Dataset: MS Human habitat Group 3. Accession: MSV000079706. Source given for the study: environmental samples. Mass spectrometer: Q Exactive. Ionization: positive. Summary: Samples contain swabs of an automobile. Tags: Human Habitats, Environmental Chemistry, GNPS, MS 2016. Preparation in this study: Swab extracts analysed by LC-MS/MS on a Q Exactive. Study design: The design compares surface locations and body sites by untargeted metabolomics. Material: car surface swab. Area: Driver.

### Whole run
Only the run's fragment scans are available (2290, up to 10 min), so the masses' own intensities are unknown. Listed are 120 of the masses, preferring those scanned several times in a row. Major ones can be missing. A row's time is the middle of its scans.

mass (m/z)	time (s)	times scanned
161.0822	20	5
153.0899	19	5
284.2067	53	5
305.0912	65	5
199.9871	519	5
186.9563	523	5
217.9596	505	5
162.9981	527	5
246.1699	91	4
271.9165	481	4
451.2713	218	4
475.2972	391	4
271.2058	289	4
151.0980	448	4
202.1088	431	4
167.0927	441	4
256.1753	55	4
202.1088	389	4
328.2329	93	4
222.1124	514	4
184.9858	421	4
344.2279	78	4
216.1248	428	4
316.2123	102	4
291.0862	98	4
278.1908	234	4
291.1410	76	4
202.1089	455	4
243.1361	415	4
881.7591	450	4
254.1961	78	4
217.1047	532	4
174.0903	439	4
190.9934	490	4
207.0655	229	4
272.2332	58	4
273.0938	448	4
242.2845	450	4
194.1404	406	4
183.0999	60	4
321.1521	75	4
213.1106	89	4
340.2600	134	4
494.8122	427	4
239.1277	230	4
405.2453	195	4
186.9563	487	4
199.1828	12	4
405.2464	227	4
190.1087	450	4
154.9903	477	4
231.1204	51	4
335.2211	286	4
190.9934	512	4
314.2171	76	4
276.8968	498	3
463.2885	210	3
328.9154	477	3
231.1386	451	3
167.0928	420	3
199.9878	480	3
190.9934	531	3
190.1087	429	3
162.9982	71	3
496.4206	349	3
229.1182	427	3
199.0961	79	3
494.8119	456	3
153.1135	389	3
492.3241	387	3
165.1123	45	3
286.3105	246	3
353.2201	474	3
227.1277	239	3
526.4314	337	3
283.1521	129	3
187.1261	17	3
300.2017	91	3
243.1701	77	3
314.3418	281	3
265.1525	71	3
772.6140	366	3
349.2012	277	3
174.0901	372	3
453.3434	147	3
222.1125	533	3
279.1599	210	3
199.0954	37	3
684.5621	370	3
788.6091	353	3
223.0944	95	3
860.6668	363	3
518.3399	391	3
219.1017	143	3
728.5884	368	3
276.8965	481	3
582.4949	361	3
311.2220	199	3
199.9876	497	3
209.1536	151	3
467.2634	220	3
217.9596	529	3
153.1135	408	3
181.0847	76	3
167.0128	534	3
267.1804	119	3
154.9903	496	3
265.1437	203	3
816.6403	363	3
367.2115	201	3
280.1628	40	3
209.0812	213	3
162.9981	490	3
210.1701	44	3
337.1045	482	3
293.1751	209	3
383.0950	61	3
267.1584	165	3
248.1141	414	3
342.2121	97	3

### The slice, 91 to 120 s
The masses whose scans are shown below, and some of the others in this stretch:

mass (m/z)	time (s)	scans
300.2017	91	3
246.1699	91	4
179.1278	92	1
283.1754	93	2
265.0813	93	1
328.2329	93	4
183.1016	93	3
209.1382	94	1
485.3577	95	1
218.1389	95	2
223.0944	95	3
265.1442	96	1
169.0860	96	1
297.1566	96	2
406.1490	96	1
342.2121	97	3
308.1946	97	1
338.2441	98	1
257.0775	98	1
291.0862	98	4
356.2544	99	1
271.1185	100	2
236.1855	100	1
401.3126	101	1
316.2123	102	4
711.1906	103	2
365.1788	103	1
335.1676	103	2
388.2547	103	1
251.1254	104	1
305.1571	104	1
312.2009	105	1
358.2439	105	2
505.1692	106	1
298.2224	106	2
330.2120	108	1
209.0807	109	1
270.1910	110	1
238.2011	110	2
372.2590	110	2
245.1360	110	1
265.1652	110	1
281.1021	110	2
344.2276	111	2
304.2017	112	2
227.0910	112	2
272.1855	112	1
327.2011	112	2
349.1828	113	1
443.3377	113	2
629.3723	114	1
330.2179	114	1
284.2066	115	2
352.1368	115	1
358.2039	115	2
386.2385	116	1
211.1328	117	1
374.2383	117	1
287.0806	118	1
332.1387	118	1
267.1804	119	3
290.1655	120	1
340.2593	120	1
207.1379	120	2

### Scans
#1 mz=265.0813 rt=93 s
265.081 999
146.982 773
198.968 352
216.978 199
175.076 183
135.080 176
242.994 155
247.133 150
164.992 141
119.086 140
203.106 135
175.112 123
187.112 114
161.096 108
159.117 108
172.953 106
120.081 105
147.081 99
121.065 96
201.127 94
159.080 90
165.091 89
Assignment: Fragments with one fitting formula: 121.065 C8H9O+, 120.081 C8H10N+.

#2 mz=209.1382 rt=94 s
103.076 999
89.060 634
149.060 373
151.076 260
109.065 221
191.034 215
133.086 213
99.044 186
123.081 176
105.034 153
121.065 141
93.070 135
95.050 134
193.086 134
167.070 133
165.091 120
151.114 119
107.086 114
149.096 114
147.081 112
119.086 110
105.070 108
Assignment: Tentatively COCCOCCOCCOCCO (C9H20O5, [M+H]+). (p = 0.54).
Peaks: 89.060: C4H9O2+ | 93.070: C7H9+ | 95.050: C6H7O+ | 99.044: C5H7O2+ | 103.076: C5H11O2+ | 105.070: C8H9+ | 107.086: C8H11+ | 109.065: C7H9O+ | 119.086: C9H11+ | 121.065: C8H9O+ | 123.081: C8H11O+
Structure candidates for C9H20O5 [M+H]+, most likely first: COCCOCCOCCOCCO, p=54% | not listed, p=46%

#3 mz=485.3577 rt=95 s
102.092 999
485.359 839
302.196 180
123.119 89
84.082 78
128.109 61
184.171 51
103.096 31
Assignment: Ion C26H49N2O6+, likely [M+H]+ of C26H48N2O6; structure open. This scan alone may not settle the call. (p = 0.89).
Peaks: 102.092: C5H12NO+ | 302.196: C15H28NO5+ | 485.359: precursor
Structure candidates for C26H48N2O6 [M+H]+, most likely first: CC1(C)CC(OC(=O)CCC(=O)OC2CC(C)(C)N(CCO)C(C)(C)C2)CC(C)(C)N1CCO, p=40% | CCON1C(C)(C)CC(OC(=O)CCC(=O)OC2CC(C)(C)N(OCC)C(C)(C)C2)CC1(C)C, p=4% | not listed, p=56%

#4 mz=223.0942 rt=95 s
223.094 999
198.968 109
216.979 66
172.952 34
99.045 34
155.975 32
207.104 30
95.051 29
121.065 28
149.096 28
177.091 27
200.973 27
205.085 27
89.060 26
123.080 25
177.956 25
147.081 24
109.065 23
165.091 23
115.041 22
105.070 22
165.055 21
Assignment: Ion C10H16NaO4+, likely [M+Na]+ of C10H16O4; structure open.

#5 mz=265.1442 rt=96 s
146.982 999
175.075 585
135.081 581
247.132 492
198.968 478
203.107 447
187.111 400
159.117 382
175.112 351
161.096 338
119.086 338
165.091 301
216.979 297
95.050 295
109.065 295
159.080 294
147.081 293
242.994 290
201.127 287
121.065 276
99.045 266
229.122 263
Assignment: Neutral losses: 2 H2O to 229.122, CH2O2 + H2O to 201.127, C6H10O4 to 119.086. Fragments with one fitting formula: 159.117 C12H15+, 135.081 C9H11O+, 121.065 C8H9O+, 119.086 C9H11+, 109.065 C7H9O+, 99.045 C5H7O2+, 95.050 C6H7O+.

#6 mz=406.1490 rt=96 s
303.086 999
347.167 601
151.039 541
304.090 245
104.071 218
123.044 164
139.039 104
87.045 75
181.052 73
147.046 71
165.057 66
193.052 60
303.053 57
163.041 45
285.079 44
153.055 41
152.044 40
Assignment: Ion C20H24NO8+, likely [M+H]+ of C20H23NO8; structure open. (p = 0.75).
Peaks: 104.071: C4H10NO2+ | 123.044: C7H7O2+ | 139.039: C7H7O3+ | 151.039: C8H7O3+ | 153.055: C8H9O3+ | 303.086: C16H15O6+
Structure candidates for C20H23NO8 [M+H]+, most likely first: O=C(O)CCCNCc1c(O)cc(O)c2c1OC(c1ccc(O)c(O)c1)C(O)C2 (in silico), p=14% | not listed, p=86%

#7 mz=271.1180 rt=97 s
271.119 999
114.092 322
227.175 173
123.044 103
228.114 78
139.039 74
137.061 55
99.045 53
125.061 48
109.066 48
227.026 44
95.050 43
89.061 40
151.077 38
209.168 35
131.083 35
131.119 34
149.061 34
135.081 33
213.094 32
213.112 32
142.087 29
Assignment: Neutral losses: C6H10O4 to 125.061, C6H10O5 to 109.066. Fragments with one fitting formula: 139.039 C7H7O3+, 135.081 C9H11O+, 123.044 C7H7O2+, 114.092 C6H12NO+.

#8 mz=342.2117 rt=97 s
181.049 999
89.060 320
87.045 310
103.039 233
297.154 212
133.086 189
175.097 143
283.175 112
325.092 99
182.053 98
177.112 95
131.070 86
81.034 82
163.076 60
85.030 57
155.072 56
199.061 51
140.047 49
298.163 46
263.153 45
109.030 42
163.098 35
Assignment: Best ion formula, uncertain: C14H32NO8+. (p = 0.67).
Peaks: 81.034: C5H5O+ | 87.045: C4H7O2+ | 89.060: C4H9O2+ | 103.039: C4H7O3+ | 131.070: C6H11O3+ | 163.076: C10H11O2+ | 175.097: C8H15O4+ | 177.112: C8H17O4+ | 181.049: C9H9O4+ | 283.175: C12H27O7+ loss of C2H5NO | 297.154: C12H25O8+ loss of C2H7N

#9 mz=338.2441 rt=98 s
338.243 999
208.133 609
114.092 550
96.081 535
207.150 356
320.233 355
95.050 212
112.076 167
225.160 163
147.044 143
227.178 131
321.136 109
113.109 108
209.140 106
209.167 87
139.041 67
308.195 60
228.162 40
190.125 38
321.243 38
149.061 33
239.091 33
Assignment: Composition C18H32N3O3+; not identified further. (p = 0.99).
Peaks: 95.050: C6H7O+ | 96.081: C6H10N+ | 112.076: C6H10NO+ | 114.092: C6H12NO+ | 147.044: C9H7O2+ | 149.061: C9H9O2+ | 207.150: C12H19N2O+ | 208.133: C12H18NO2+ | 225.160: C12H21N2O2+ | 227.178: C17H23+ | 320.233: C18H30N3O2+ loss of H2O | 338.243: precursor

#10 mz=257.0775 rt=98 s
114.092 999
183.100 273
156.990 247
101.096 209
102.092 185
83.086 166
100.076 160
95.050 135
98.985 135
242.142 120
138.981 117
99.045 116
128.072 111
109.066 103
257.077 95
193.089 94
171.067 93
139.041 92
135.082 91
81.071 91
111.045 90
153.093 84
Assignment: Fragments with one fitting formula: 114.092 C6H12NO+, 101.096 C6H13O+, 100.076 C5H10NO+, 95.050 C6H7O+, 83.086 C6H11+. Tentative formulas, best first: C11H17N2OS2+, score 0.11; C10H13N2O6+, score 0.08.

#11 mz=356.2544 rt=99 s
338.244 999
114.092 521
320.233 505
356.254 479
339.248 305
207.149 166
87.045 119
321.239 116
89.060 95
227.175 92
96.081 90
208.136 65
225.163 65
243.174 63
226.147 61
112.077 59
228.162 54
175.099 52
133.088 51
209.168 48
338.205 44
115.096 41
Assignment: Composition C18H34N3O4+; not identified further. (p = 0.95).
Peaks: 87.045: C4H7O2+ | 96.081: C6H10N+ | 114.092: C6H12NO+ | 207.149: C12H19N2O+ | 225.163: C17H21+ | 227.175: C12H23N2O2+ | 243.174: C17H23O+ | 320.233: C18H30N3O2+ loss of 2 H2O | 338.244: C18H32N3O3+ loss of H2O | 356.254: precursor

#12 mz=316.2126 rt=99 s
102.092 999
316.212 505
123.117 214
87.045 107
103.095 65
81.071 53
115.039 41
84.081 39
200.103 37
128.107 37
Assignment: Ion C16H30NO5+, likely [M+H]+ of C16H29NO5; structure open. (p = 0.90). Likely class: Fatty Acyls.
Peaks: 81.071: C6H9+ | 87.045: C4H7O2+ | 102.092: C5H12NO+ | 115.039: C5H7O3+ | 123.117: C9H15+ | 316.212: precursor
Structure candidates for C16H29NO5 [M+H]+, most likely first: COC(=O)CCC(=O)OCCN1C(C)(C)CC(O)CC1(C)C, p=11% | CC1(C)CC(OC(=O)CCCC(=O)O)CC(C)(C)N1CCO (in silico), p=3% | COC(=O)CCC(=O)OC1CC(C)(C)N(CCO)C(C)(C)C1 (in silico), p=3% | not listed, p=83%

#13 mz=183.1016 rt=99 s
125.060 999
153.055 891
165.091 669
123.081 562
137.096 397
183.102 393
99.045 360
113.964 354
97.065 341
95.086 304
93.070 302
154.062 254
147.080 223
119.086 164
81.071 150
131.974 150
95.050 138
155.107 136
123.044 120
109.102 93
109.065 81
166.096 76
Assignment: Composition C10H15O3+; not identified further. (p = 1.00).
Peaks: 81.071: C6H9+ | 93.070: C7H9+ loss of C3H6O3 | 95.050: C6H7O+ loss of C4H8O2 | 95.086: C7H11+ loss of C3H4O3 | 97.065: C6H9O+ loss of C4H6O2 | 99.045: C5H7O2+ loss of C5H8O | 109.065: C7H9O+ loss of C3H6O2 | 109.102: C8H13+ loss of C2H2O3 | 119.086: C9H11+ loss of CH2O2 + H2O | 123.044: C7H7O2+ loss of C3H8O | 123.081: C8H11O+ loss of C2H4O2 | 125.060: C7H9O2+ loss of C3H6O | 137.096: C9H13O+ loss of CH2O2 | 147.080: C10H11O+ loss of 2 H2O | 153.055: C8H9O3+ loss of C2H6 | 154.062: C8H10O3+• | 155.107: C9H15O2+ loss of CO | 165.091: C10H13O2+ loss of H2O | 183.102: precursor

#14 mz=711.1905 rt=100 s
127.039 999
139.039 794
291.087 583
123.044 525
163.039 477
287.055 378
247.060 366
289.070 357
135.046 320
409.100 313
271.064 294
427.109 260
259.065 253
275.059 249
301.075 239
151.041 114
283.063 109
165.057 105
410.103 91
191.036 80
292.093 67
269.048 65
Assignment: Ion C35H35O16+, likely [M+H]+ of C35H34O16; structure open. (p = 0.95). Likely class: Flavonoids.
Peaks: 123.044: C7H7O2+ | 127.039: C6H7O3+ | 139.039: C7H7O3+ | 163.039: C9H7O3+ | 247.060: C13H11O5+ | 287.055: C15H11O6+ | 289.070: C15H13O6+ | 291.087: C15H15O6+ | 409.100: C15H21O13+ | 427.109: C15H23O14+
Structure candidates for C35H34O16 [M+H]+, most likely first: Oc1cc(O)c2c(c1)OC(c1ccc(O)c(O)c1)C(OC1OCC(O)C(O)C1O)C2c1c(O)cc(O)c2c1OC(c1ccc(O)c(O)c1)C(O)C2 (in silico), p=16% | Oc1cc(O)c2c(c1)OC(c1ccc(O)c(O)c1)C(O)C2c1c(OC2OCC(O)C(O)C2O)cc(O)c2c1OC(c1ccc(O)c(O)c1)C(O)C2, p=6% | not listed, p=78%

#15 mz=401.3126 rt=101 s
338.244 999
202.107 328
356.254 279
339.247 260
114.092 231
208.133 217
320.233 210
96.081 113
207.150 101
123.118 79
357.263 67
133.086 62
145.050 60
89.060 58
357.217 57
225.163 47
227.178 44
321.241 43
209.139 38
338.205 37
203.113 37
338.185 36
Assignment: Neutral losses: C2H7N to 356.254. Fragments with one fitting formula: 114.092 C6H12NO+, 96.081 C6H10N+, 89.060 C4H9O2+. Tentative formulas, best first: C20H41N4O4+, score 0.29.

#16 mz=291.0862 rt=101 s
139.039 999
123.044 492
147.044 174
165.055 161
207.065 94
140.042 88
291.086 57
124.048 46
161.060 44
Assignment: [M+H]+ of epicatechin (C15H14O6); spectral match. c1(O)cc(O)c2c(c1)OC(c1ccc(O)c(O)c1)C(O)C2 Alternative with the same formula: 3`,4,4`,5,7-Pentahydroxyflavan (Oc1cc(O)c2c(c1)OC(c1ccc(O)c(O)c1)CC2O). (Phenylpropanoids and polyketides / Flavonoids).
Peaks: 123.044: C7H7O2+ | 139.039: C7H7O3+ | 147.044: C9H7O2+ | 161.060: C10H9O2+ | 165.055: C9H9O3+ | 207.065: C11H11O4+ loss of C4H4O2 | 291.086: precursor

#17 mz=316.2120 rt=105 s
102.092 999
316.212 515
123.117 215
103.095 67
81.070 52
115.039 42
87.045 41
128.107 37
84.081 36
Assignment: Ion C16H30NO5+, likely [M+H]+ of C16H29NO5; structure open. (p = 0.91). Likely class: Fatty Acyls.
Peaks: 81.070: C6H9+ | 87.045: C4H7O2+ | 102.092: C5H12NO+ | 115.039: C5H7O3+ | 123.117: C9H15+ | 316.212: precursor
Structure candidates for C16H29NO5 [M+H]+, most likely first: COC(=O)CCC(=O)OCCN1C(C)(C)CC(O)CC1(C)C, p=11% | CC1(C)CC(OC(=O)CCCC(=O)O)CC(C)(C)N1CCO (in silico), p=3% | COC(=O)CCC(=O)OC1CC(C)(C)N(CCO)C(C)(C)C1 (in silico), p=3% | not listed, p=83%

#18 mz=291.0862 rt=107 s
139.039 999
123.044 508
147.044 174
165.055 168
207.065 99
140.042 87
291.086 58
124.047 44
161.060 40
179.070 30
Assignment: epicatechin, C15H14O6, [M+H]+, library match (level 2). SMILES Oc1cc(O)c2c(c1)OC(c1ccc(O)c(O)c1)C(O)C2 The spectrum does not separate it from 3`,4,4`,5,7-Pentahydroxyflavan (Oc1cc(O)c2c(c1)OC(c1ccc(O)c(O)c1)CC2O). (Phenylpropanoids and polyketides > Flavonoids).
Peaks: 123.044: C7H7O2+ | 139.039: C7H7O3+ | 147.044: C9H7O2+ | 161.060: C10H9O2+ | 165.055: C9H9O3+ | 179.070: C10H11O3+ | 207.065: C11H11O4+ loss of C4H4O2 | 291.086: precursor

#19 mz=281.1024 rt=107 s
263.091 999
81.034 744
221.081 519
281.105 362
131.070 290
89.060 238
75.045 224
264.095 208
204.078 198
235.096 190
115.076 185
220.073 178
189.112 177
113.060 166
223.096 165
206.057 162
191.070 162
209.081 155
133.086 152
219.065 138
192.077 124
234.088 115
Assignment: Composition C14H17O6+; not identified further. (p = 0.99).
Peaks: 75.045: C3H7O2+ | 81.034: C5H5O+ | 89.060: C4H9O2+ | 113.060: C6H9O2+ | 115.076: C6H11O2+ | 131.070: C6H11O3+ | 191.070: C11H11O3+ loss of C3H6O3 | 192.077: C11H12O3+• | 204.078: C12H12O3+• | 206.057: C11H10O4+• | 209.081: C11H13O4+ loss of C3H4O2 | 219.065: C12H11O4+ loss of C2H6O2 | 220.073: C12H12O4+• | 221.081: C12H13O4+ loss of C2H4O2 | 223.096: C12H15O4+ loss of C2H2O2 | 234.088: C13H14O4+• | 235.096: C13H15O4+ loss of CH2O2 | 263.091: C14H15O5+ loss of H2O | 281.105: precursor

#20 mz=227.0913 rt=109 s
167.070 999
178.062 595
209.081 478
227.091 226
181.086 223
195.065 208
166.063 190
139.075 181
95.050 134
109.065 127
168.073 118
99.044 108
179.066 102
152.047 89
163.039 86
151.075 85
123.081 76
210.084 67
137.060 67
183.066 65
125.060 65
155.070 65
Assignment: Composition C11H15O5+; not identified further. (p = 1.00).
Peaks: 95.050: C6H7O+ | 99.044: C5H7O2+ | 109.065: C7H9O+ | 123.081: C8H11O+ | 125.060: C7H9O2+ | 137.060: C8H9O2+ loss of C3H6O3 | 139.075: C8H11O2+ loss of C3H4O3 | 151.075: C9H11O2+ loss of C2H4O3 | 155.070: C8H11O3+ loss of C3H4O2 | 163.039: C9H7O3+ | 166.063: C9H10O3+• | 167.070: C9H11O3+ loss of C2H4O2 | 178.062: C10H10O3+• | 181.086: C10H13O3+ loss of CH2O2 | 183.066: C9H11O4+ loss of C2H4O | 195.065: C10H11O4+ loss of CH4O | 209.081: C11H13O4+ loss of H2O | 227.091: precursor

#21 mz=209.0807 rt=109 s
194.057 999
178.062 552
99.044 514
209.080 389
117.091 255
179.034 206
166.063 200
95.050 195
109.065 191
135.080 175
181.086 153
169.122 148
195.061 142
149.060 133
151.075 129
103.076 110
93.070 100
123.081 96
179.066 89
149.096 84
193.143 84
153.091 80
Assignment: Composition C11H13O4+; not identified further. (p = 0.99).
Peaks: 93.070: C7H9+ | 95.050: C6H7O+ | 99.044: C5H7O2+ | 109.065: C7H9O+ | 123.081: C8H11O+ loss of C3H2O3 | 135.080: C9H11O+ loss of C2H2O3 | 149.060: C9H9O2+ loss of C2H4O2 | 151.075: C9H11O2+ loss of C2H2O2 | 153.091: C9H13O2+ loss of C2O2 | 166.063: C9H10O3+• | 178.062: C10H10O3+• | 179.034: C9H7O4+ loss of C2H6 | 181.086: C10H13O3+ loss of CO | 194.057: C10H10O4+• | 209.080: precursor

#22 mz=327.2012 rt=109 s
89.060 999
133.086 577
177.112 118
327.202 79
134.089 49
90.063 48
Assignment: Composition C14H31O8+; not identified further. (p = 1.00). Likely class: Organooxygen compounds.
Peaks: 89.060: C4H9O2+ | 177.112: C8H17O4+ | 327.202: precursor

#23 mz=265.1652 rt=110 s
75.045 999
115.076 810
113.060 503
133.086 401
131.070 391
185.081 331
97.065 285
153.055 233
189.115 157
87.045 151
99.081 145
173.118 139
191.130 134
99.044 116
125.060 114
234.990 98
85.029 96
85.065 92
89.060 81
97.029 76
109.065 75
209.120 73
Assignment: Tentative formulas, best first: C12H25O6+, score 0.60. The first would be C12H24O6 as [M+H]+. If C12H25O6+: assigned product ions: 185.081 C9H13O4+, 173.118 C9H17O3+, 131.070 C6H11O3+, 125.060 C7H9O2+, 115.076 C6H11O2+, 113.060 C6H9O2+, 109.065 C7H9O+, 99.081 C6H11O+, 99.044 C5H7O2+, 97.065 C6H9O+, 97.029 C5H5O2+, 89.060 C4H9O2+, 87.045 C4H7O2+, 85.065 C5H9O+, 85.029 C4H5O2+, 75.045 C3H7O2+.

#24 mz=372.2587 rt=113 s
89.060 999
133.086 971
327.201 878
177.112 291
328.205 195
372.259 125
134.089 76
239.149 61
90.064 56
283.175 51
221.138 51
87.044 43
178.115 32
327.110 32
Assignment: Ion C16H38NO8+, likely [M+NH4]+ of C16H34O8; structure open. (p = 0.94). Likely class: Organooxygen compounds.
Peaks: 87.044: C4H7O2+ | 89.060: C4H9O2+ | 177.112: C8H17O4+ | 239.149: C10H23O6+ | 283.175: C12H27O7+ loss of C4H11NO | 327.201: C14H31O8+ loss of C2H7N | 372.259: precursor
Structure candidates for C16H34O8 [M+NH4]+, most likely first: CCOCCOCCOCCOCCOCCOCCOCCO, p=20% | not listed, p=80%

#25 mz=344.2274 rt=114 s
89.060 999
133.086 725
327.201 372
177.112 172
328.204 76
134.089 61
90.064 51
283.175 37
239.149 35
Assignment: C14H30O8, seen as [M+NH4]+; assigned to heptaethylene glycol, OCCOCCOCCOCCOCCOCCOCCO. (p = 0.96). Likely class: Organooxygen compounds.
Peaks: 89.060: C4H9O2+ (*CCOCCO) | 177.112: C8H17O4+ (*CCOCCOCCOCCO) | 327.201: C14H31O8+ loss of NH3
Structure candidates for C14H30O8 [M+NH4]+, most likely first: heptaethylene glycol, OCCOCCOCCOCCOCCOCCOCCO, p=96% | not listed, p=4%

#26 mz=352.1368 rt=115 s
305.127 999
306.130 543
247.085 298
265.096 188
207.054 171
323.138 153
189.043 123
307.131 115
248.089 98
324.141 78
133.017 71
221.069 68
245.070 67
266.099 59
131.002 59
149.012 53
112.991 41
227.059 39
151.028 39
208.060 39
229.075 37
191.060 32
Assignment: Probably not a sample metabolite as such: iron adduct ion, FeC12H30N3O3S+. (p = 0.59)

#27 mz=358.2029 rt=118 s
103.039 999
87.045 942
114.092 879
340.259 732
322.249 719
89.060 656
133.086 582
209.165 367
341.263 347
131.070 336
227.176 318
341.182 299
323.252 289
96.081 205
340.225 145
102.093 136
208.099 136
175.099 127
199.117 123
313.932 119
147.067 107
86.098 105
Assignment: Fragments with one fitting formula: 131.070 C6H11O3+, 114.092 C6H12NO+, 103.039 C4H7O3+, 96.081 C6H10N+, 89.060 C4H9O2+, 87.045 C4H7O2+. Commonly read as 89.060 (polyethylene glycol unit), though other structures fit.

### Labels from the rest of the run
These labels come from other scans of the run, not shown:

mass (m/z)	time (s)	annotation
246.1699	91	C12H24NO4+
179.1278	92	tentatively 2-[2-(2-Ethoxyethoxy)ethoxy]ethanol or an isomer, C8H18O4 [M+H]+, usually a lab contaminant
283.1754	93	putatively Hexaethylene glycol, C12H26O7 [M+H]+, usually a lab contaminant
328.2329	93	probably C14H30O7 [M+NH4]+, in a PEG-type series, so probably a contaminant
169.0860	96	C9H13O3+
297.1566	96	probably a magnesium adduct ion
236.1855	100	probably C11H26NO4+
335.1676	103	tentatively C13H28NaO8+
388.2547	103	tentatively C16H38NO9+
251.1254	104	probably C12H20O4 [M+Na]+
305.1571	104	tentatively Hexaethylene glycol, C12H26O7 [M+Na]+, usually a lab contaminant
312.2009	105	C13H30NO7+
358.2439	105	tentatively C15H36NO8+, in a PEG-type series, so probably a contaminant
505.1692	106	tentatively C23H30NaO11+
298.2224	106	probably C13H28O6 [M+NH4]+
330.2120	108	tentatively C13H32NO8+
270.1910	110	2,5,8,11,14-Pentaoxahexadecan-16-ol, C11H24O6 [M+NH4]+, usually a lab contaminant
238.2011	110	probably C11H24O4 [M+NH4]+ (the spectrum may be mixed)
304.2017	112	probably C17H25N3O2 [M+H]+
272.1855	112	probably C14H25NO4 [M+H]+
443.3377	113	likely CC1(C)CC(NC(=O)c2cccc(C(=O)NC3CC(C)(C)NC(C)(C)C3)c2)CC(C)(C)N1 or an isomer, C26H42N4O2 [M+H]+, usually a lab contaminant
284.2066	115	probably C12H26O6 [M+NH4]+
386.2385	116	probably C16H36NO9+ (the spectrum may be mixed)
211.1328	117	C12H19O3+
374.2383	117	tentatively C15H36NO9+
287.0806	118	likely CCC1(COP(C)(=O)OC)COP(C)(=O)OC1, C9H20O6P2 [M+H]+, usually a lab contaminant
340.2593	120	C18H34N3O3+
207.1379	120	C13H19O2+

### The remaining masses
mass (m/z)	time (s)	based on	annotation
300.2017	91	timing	probably [M+NH4]+ of the molecule that gives 283.1754 (putatively Hexaethylene glycol), usually a lab contaminant
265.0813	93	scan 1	no label
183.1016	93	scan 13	C10H15O3+
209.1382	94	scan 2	tentatively COCCOCCOCCOCCO, C9H20O5 [M+H]+, usually a lab contaminant
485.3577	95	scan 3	probably C26H48N2O6 [M+H]+
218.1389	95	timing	probably [M+NH4]+ of the molecule that gives 223.0944 (C10H16O4)
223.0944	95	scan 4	probably C10H16O4 [M+Na]+
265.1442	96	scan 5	no label
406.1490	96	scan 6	probably C20H23NO8 [M+H]+
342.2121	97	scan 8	tentatively C14H32NO8+
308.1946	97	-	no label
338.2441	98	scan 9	C18H32N3O3+
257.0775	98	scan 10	no label
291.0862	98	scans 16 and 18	putatively epicatechin or an isomer, C15H14O6 [M+H]+
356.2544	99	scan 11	C18H34N3O4+
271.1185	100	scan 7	no label
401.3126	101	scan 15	no label
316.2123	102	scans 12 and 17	probably C16H29NO5 [M+H]+
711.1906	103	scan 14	probably C35H34O16 [M+H]+
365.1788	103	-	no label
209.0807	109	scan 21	C11H13O4+
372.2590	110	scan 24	probably C16H34O8 [M+NH4]+, in a PEG-type series, so probably a contaminant
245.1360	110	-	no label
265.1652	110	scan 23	no label
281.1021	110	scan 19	C14H17O6+
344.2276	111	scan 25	heptaethylene glycol, C14H30O8 [M+NH4]+, usually a lab contaminant
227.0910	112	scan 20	C11H15O5+
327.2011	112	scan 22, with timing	probably [M+H]+ of the molecule that gives 344.2276 (heptaethylene glycol), usually a lab contaminant
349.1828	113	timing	probably [M+Na]+ of the molecule that gives 344.2276 (heptaethylene glycol), usually a lab contaminant
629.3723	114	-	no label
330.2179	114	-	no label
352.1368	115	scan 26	probably an iron adduct ion
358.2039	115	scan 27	no label
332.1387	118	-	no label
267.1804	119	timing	probably [M+H]+ of the molecule that gives 284.2066 (C12H26O6)
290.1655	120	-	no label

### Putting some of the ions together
- At 93 s, 2 masses probably come from one molecule, putatively Hexaethylene glycol (C12H26O7), usually a lab contaminant: 283.1754 [M+H]+ and 300.2017 [M+NH4]+.
- At 95 s, 2 masses probably come from one molecule, C10H16O4: 223.0944 [M+Na]+ and 218.1389 [M+NH4]+.
- At 111 s, 3 masses probably come from one molecule, heptaethylene glycol (C14H30O8), usually a lab contaminant: 344.2276 [M+NH4]+, 327.2011 [M+H]+ and 349.1828 [M+Na]+.
- At 115 s, 2 masses probably come from one molecule, C12H26O6: 284.2066 [M+NH4]+ and 267.1804 [M+H]+.